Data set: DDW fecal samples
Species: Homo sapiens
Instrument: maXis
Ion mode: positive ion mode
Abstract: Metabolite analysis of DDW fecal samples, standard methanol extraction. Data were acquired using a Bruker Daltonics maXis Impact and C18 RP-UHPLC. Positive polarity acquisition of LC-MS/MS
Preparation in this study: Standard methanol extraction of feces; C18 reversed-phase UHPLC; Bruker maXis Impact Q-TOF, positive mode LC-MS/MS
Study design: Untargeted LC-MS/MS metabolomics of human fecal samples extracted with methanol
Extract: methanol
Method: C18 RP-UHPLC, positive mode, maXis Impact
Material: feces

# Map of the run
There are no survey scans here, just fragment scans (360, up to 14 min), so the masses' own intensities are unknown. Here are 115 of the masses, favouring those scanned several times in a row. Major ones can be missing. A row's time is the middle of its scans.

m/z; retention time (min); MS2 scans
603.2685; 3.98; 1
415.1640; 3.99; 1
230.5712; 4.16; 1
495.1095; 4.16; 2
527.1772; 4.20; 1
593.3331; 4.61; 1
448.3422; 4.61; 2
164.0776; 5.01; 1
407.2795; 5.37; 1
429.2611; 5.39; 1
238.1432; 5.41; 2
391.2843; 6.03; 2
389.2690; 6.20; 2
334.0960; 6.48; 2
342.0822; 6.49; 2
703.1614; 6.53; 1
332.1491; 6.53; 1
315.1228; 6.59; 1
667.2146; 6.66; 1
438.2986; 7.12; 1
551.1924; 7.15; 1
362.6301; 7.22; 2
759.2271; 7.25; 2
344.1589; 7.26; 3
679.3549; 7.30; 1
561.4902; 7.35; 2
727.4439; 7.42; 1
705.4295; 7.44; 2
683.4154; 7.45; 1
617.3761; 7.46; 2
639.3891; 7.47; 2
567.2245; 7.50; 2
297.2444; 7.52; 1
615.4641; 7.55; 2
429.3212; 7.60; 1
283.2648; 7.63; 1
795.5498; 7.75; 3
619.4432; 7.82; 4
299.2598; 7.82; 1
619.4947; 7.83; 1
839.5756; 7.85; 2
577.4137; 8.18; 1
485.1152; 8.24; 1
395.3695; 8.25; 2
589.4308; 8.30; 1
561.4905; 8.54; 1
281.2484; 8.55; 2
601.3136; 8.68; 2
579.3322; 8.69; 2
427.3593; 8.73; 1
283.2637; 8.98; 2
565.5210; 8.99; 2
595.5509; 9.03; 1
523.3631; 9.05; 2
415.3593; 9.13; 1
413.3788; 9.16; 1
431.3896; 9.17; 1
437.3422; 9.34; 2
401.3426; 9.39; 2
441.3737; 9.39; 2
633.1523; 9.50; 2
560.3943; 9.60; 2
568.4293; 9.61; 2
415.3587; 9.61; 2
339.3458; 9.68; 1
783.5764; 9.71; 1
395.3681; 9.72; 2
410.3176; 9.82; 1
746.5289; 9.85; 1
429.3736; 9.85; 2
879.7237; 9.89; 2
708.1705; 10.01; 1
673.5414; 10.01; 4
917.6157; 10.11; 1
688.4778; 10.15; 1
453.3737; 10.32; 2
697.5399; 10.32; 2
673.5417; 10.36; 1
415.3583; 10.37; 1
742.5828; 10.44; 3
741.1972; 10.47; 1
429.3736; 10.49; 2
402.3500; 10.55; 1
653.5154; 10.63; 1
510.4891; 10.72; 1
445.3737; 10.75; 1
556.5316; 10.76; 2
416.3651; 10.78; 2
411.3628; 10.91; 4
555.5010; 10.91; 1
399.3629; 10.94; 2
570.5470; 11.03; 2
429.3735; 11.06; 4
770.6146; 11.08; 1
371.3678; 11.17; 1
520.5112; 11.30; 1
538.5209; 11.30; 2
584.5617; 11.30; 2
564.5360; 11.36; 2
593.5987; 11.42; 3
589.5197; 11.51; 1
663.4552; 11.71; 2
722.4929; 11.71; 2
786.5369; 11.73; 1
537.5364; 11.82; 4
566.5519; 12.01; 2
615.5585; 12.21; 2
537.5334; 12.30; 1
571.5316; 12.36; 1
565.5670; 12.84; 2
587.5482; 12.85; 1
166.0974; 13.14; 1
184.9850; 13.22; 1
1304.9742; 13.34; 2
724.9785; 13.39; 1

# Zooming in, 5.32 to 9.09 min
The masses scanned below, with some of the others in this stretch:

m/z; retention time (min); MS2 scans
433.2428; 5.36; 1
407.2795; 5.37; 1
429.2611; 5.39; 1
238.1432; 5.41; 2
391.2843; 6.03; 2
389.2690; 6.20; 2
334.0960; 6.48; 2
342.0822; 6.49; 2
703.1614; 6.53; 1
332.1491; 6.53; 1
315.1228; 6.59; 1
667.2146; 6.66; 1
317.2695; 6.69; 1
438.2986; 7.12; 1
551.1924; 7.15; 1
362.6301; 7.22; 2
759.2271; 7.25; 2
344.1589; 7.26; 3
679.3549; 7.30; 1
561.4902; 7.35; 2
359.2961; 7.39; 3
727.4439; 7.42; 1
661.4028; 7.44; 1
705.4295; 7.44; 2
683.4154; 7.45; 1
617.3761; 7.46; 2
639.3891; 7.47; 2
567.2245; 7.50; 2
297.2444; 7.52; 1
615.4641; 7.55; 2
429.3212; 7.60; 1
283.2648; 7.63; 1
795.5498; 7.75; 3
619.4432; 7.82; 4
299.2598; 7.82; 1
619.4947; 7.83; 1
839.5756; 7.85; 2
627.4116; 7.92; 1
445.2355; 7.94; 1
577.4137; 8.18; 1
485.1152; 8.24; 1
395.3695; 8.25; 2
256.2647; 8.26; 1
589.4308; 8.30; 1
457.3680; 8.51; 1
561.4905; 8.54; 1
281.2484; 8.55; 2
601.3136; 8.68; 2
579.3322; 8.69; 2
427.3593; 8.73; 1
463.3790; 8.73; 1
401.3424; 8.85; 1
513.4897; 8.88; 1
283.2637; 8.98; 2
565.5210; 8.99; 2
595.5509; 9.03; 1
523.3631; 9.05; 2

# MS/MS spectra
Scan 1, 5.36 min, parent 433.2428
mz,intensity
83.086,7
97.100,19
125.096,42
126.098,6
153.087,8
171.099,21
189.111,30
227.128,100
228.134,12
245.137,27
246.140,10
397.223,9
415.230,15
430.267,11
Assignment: Tentative composition C21H37O9+.
Assigned peaks: 83.086 C6H11+; 97.100 C7H13+; 125.096 C8H13O+; 227.128 C12H19O4+; 245.137 C12H21O5+; 397.223 C21H33O7+ (2 H2O lost)

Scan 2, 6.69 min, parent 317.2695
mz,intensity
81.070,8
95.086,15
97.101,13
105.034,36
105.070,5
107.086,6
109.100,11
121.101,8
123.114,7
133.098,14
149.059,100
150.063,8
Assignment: Ion C18H37O4+, likely [M+H]+ of C18H36O4; structure open.

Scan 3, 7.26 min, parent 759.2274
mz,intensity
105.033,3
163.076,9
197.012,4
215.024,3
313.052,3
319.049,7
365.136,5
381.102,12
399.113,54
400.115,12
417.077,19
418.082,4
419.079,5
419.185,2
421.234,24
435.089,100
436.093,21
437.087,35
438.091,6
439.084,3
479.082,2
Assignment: Tentative formulas, best first: C32H43N2O17S+, score 0.14.

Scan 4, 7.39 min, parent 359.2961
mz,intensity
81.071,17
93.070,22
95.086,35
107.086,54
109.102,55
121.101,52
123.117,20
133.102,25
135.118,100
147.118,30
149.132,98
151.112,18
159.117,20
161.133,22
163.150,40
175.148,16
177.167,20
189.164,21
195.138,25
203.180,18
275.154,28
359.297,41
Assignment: [M+H-H2O]+ of C24H40O3; best candidate, uncertain: Lithocholic acid, CC(CCC(=O)O)C1CCC2C3CCC4CC(O)CCC4(C)C3CCC12C. Likely class: Steroids and steroid derivatives.
Structure candidates for C24H40O3 [M+H-H2O]+, most likely first: 59% Lithocholic acid, CC(CCC(=O)O)C1CCC2C3CCC4CC(O)CCC4(C)C3CCC12C; 4% CC(CCC(=O)O)C1CCC2C3CCC4CCCC(O)C4(C)C3CCC12C; 3% 7alpha-Hydroxy-5beta-cholan-24-oic Acid, CC(CCC(=O)O)C1CCC2C3C(O)CC4CCCCC4(C)C3CCC12C; 34% other
Assigned peaks: 81.071 C6H9+; 93.070 C7H9+; 95.086 C7H11+; 107.086 C8H11+; 109.102 C8H13+; 121.101 C9H13+; 123.117 C9H15+; 133.102 C10H13+; 135.118 C10H15+; 149.132 C11H17+; 151.112 C10H15O+; 159.117 C12H15+; 161.133 C12H17+; 175.148 C13H19+; 189.164 C14H21+; 195.138 C12H19O2+; 203.180 C15H23+; 359.297 C24H39O2+ precursor

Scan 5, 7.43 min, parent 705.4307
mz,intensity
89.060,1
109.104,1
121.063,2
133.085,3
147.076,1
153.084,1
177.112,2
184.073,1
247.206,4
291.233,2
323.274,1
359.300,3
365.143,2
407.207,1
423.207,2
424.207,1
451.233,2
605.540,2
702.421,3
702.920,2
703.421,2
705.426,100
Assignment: Low-mass fragments fit 147.076 C5H11N2O3+, 89.060 C4H9O2+. Possible markers: 89.060 (polyethylene glycol unit).

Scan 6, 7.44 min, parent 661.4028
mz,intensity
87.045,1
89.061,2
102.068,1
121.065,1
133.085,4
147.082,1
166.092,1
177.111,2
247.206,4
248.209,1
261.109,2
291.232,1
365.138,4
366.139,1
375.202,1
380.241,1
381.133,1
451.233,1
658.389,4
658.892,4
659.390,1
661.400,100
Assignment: Low-mass fragments fit 121.065 C8H9O+, 87.045 C4H7O2+.

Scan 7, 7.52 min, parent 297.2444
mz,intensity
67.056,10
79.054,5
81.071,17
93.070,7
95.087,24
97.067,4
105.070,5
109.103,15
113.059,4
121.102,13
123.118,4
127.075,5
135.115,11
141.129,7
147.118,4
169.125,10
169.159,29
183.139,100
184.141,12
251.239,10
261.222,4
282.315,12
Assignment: Ion formula C18H33O3+; adduct and structure open. A better scan would help confirm this.

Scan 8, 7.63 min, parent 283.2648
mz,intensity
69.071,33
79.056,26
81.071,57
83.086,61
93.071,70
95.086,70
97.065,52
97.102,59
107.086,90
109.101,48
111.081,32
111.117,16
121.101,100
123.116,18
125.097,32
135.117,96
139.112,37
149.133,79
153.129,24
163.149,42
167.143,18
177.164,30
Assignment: Ion C18H35O2+, likely [M+H]+ of C18H34O2; structure open. Likely class: Fatty Acyls.
Assigned peaks: 81.071 C6H9+; 83.086 C6H11+; 93.071 C7H9+; 95.086 C7H11+; 97.065 C6H9O+; 97.102 C7H13+; 107.086 C8H11+; 109.101 C8H13+; 111.081 C7H11O+; 111.117 C8H15+; 121.101 C9H13+; 123.116 C9H15+; 125.097 C8H13O+; 135.117 C10H15+; 139.112 C9H15O+; 149.133 C11H17+; 167.143 C11H19O+

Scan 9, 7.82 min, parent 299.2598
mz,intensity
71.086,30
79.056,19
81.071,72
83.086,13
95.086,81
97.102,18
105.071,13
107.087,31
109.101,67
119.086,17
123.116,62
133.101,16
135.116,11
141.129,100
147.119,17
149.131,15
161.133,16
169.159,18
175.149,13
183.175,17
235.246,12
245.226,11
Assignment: Low-mass fragments fit 169.159 C11H21O+, 109.101 C8H13+, 95.086 C7H11+.

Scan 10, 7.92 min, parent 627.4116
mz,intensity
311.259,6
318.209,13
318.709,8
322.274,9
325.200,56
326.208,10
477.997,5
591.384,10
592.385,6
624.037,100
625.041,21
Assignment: Tentative composition C32H60NaO10+. A better scan would help confirm this. Some main peaks are unassigned, so the spectrum may be mixed.

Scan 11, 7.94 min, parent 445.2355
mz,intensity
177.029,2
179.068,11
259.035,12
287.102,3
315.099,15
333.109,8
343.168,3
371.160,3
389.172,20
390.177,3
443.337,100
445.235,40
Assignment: Tentative composition C20H39NaO7P+.

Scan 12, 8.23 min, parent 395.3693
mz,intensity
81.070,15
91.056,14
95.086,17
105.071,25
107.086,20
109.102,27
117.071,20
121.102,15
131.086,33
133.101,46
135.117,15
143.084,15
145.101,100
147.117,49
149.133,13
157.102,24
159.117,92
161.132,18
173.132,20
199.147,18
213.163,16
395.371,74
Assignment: Low-mass fragments fit 173.132 C13H17+, 161.132 C12H17+, 159.117 C12H15+, 149.133 C11H17+, 147.117 C11H15+, 145.101 C11H13+, 135.117 C10H15+, 133.101 C10H13+, 131.086 C10H11+, 121.102 C9H13+, 107.086 C8H11+, 81.070 C6H9+. Tentative formulas, best first: C29H47+, score 0.47.

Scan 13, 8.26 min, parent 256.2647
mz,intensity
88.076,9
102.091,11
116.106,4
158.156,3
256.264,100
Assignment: Tentatively Palmitamide, CCCCCCCCCCCCCCCC(N)=O or a related isomer (C16H33NO, [M+H]+). Likely class: Fatty Acyls.
Structure candidates for C16H33NO [M+H]+, most likely first: 49% Palmitamide, CCCCCCCCCCCCCCCC(N)=O; 5% N-methylpentadecanamide, CCCCCCCCCCCCCCC(=O)NC; 46% other
Assigned peaks: 88.076 C4H10NO+; 102.091 C5H12NO+; 116.106 C6H14NO+; 256.264 C16H34NO+ precursor

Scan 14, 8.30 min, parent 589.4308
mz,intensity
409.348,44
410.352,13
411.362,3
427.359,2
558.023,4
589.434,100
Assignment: Tentative formulas, best first: C36H61O4S+, score 0.31.

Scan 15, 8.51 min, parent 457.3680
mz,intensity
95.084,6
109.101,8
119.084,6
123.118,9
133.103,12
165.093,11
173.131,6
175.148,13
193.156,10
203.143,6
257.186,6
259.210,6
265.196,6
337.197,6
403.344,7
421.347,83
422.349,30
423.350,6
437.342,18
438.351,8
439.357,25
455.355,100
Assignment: Ion formula C30H49O3+; adduct and structure open. A better scan would help confirm this.

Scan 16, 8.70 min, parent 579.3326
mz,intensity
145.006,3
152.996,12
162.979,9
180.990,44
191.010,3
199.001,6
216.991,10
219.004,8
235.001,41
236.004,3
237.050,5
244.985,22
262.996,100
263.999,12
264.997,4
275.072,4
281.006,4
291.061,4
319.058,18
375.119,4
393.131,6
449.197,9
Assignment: Tentative composition C28H52O10P+.
Assigned peaks: 152.996 C3H6O5P+; 162.979 C4H4O5P+; 180.990 C4H6O6P+; 219.004 C7H8O6P+; 235.001 C7H8O7P+; 244.985 C8H6O7P+; 262.996 C8H8O8P+; 281.006 C8H10O9P+; 393.131 C16H26O9P+

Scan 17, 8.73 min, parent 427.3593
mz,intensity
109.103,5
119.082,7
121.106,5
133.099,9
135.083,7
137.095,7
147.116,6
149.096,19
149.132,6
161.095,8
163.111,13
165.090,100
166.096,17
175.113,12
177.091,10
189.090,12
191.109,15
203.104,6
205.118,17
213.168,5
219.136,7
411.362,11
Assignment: Low-mass fragments fit 149.132 C11H17+, 149.096 C10H13O+, 147.116 C11H15+. Tentative formulas, best first: C29H47O2+, score 0.46.

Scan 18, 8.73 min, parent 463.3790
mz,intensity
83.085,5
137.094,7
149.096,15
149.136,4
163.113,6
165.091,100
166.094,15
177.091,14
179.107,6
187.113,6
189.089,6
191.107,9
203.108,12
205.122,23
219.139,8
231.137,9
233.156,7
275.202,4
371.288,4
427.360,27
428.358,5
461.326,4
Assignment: Tentative formulas, best first: C29H51O4+, score 0.74. If right, neutral C29H50O4, [M+H]+. Under C29H51O4+: assigned ions: 231.137 C15H19O2+, 219.139 C14H19O2+, 205.122 C13H17O2+, 191.107 C12H15O2+, 179.107 C11H15O2+, 177.091 C11H13O2+, 165.091 C10H13O2+, 149.096 C10H13O+, 83.085 C6H11+.

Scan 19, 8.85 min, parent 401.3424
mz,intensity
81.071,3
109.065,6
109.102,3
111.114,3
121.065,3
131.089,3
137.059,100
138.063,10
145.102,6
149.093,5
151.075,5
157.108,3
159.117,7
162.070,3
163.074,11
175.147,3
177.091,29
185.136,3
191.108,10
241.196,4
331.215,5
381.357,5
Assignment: Tentative formulas, best first: C27H45O2+, score 0.76. Under C27H45O2+: peaks explained: 177.091 C11H13O2+, 163.074 C10H11O2+, 159.117 C12H15+, 151.075 C9H11O2+, 137.059 C8H9O2+, 109.065 C7H9O+.

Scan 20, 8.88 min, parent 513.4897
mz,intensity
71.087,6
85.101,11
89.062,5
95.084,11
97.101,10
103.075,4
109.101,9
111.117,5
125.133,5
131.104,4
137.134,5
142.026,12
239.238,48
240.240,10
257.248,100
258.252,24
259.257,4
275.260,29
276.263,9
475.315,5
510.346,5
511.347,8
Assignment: Possibly a dimer of the ion at 257.248. Tentative formulas, best first: C32H65O4+, score 0.69. If right, neutral C32H64O4, [M+H]+. Under C32H65O4+: assigned product ions: 257.248 C16H33O2+, 239.238 C16H31O+, 125.133 C9H17+, 111.117 C8H15+, 109.101 C8H13+, 103.075 C5H11O2+, 97.101 C7H13+, 85.101 C6H13+.

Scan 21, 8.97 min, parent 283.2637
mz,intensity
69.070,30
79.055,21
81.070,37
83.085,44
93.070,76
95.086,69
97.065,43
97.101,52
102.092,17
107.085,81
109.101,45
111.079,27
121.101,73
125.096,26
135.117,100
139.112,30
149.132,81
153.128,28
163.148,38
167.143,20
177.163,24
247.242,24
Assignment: Ion C18H35O2+, likely [M+H]+ of C18H34O2; structure open.
Assigned peaks: 69.070 C5H9+; 79.055 C6H7+; 81.070 C6H9+; 83.085 C6H11+; 93.070 C7H9+; 95.086 C7H11+; 97.065 C6H9O+; 97.101 C7H13+; 107.085 C8H11+; 109.101 C8H13+; 121.101 C9H13+; 125.096 C8H13O+; 135.117 C10H15+; 139.112 C9H15O+; 149.132 C11H17+; 153.128 C10H17O+; 167.143 C11H19O+; 247.242 C18H31+ (2 H2O lost)

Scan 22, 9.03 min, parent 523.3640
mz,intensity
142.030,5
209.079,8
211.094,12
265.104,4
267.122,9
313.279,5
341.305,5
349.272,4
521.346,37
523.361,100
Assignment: Tentative composition C28H52NaO7+.

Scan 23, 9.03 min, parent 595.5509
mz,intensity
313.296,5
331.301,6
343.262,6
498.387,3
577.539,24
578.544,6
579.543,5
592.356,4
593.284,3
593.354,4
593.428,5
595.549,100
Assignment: Losses from the precursor: H2O to 577.539. Tentative formulas, best first: C35H71N4O3+, score 0.10.

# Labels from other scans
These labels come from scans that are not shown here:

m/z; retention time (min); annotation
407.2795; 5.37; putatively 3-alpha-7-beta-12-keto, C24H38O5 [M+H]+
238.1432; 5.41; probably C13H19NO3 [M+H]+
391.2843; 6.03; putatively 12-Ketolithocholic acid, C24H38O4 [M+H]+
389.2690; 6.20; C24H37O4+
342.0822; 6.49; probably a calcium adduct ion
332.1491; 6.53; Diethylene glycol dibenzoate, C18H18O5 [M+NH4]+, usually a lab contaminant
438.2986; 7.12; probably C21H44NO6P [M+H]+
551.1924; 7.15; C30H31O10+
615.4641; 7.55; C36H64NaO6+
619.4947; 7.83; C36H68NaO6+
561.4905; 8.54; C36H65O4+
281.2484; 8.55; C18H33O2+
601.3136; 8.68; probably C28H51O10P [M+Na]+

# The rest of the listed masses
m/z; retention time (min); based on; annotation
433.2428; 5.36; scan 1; tentatively C21H37O9+
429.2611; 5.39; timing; probably [M+Na]+ of the molecule that gives 407.2795 (putatively 3-alpha-7-beta-12-keto)
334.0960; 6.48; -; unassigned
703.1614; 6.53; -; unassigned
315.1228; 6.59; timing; probably [M+H]+ of the molecule that gives 332.1491 (Diethylene glycol dibenzoate), usually a lab contaminant
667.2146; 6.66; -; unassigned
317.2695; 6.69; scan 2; probably C18H36O4 [M+H]+
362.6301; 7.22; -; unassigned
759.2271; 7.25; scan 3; unassigned
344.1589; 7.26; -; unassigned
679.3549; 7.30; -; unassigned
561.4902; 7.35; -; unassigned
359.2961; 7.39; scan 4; tentatively Lithocholic acid, C24H40O3 [M+H-H2O]+
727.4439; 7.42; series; probably an ethoxylated polymer, in a series 44.026 Da apart in neutral mass
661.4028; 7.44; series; probably an ethoxylated polymer, in a series 44.026 Da apart in neutral mass
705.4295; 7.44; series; probably an ethoxylated polymer, in a series 44.026 Da apart in neutral mass
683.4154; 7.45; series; probably an ethoxylated polymer, in a series 44.026 Da apart in neutral mass
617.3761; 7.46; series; probably an ethoxylated polymer, in a series 44.026 Da apart in neutral mass
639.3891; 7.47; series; probably an ethoxylated polymer, in a series 44.026 Da apart in neutral mass
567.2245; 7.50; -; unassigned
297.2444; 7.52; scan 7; probably C18H33O3+
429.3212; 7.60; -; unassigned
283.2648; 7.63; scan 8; probably C18H34O2 [M+H]+
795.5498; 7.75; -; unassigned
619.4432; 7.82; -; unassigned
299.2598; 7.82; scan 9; unassigned
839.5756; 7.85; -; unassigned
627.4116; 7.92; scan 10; tentatively C32H60NaO10+ (the spectrum may be mixed)
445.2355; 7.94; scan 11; tentatively C20H39NaO7P+
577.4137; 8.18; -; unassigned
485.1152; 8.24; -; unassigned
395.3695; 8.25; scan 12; unassigned
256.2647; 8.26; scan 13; tentatively Palmitamide or an isomer, C16H33NO [M+H]+, usually a lab contaminant
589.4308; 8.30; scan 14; unassigned
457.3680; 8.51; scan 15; probably C30H49O3+
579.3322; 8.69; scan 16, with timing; probably [M+H]+ of the molecule that gives 601.3136 (C28H51O10P)
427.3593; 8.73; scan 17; unassigned
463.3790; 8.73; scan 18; unassigned
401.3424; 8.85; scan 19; unassigned
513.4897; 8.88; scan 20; unassigned
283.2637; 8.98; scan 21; probably C18H34O2 [M+H]+
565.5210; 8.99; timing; probably [2M+H]+ of the molecule that gives 283.2637 (C18H34O2)
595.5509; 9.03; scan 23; unassigned
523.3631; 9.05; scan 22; tentatively C28H52NaO7+

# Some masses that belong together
- At 5.37 min, 2 masses probably come from one molecule, putatively 3-alpha-7-beta-12-keto (C24H38O5): 407.2795 [M+H]+ and 429.2611 [M+Na]+.
- At 6.53 min, 2 masses probably come from one molecule, Diethylene glycol dibenzoate (C18H18O5), usually a lab contaminant: 332.1491 [M+NH4]+ and 315.1228 [M+H]+.
- At 8.68 min, 2 masses probably come from one molecule, C28H51O10P: 601.3136 [M+Na]+ and 579.3322 [M+H]+.
- At 8.98 min, 2 masses probably come from one molecule, C18H34O2: 283.2637 [M+H]+ and 565.5210 [2M+H]+.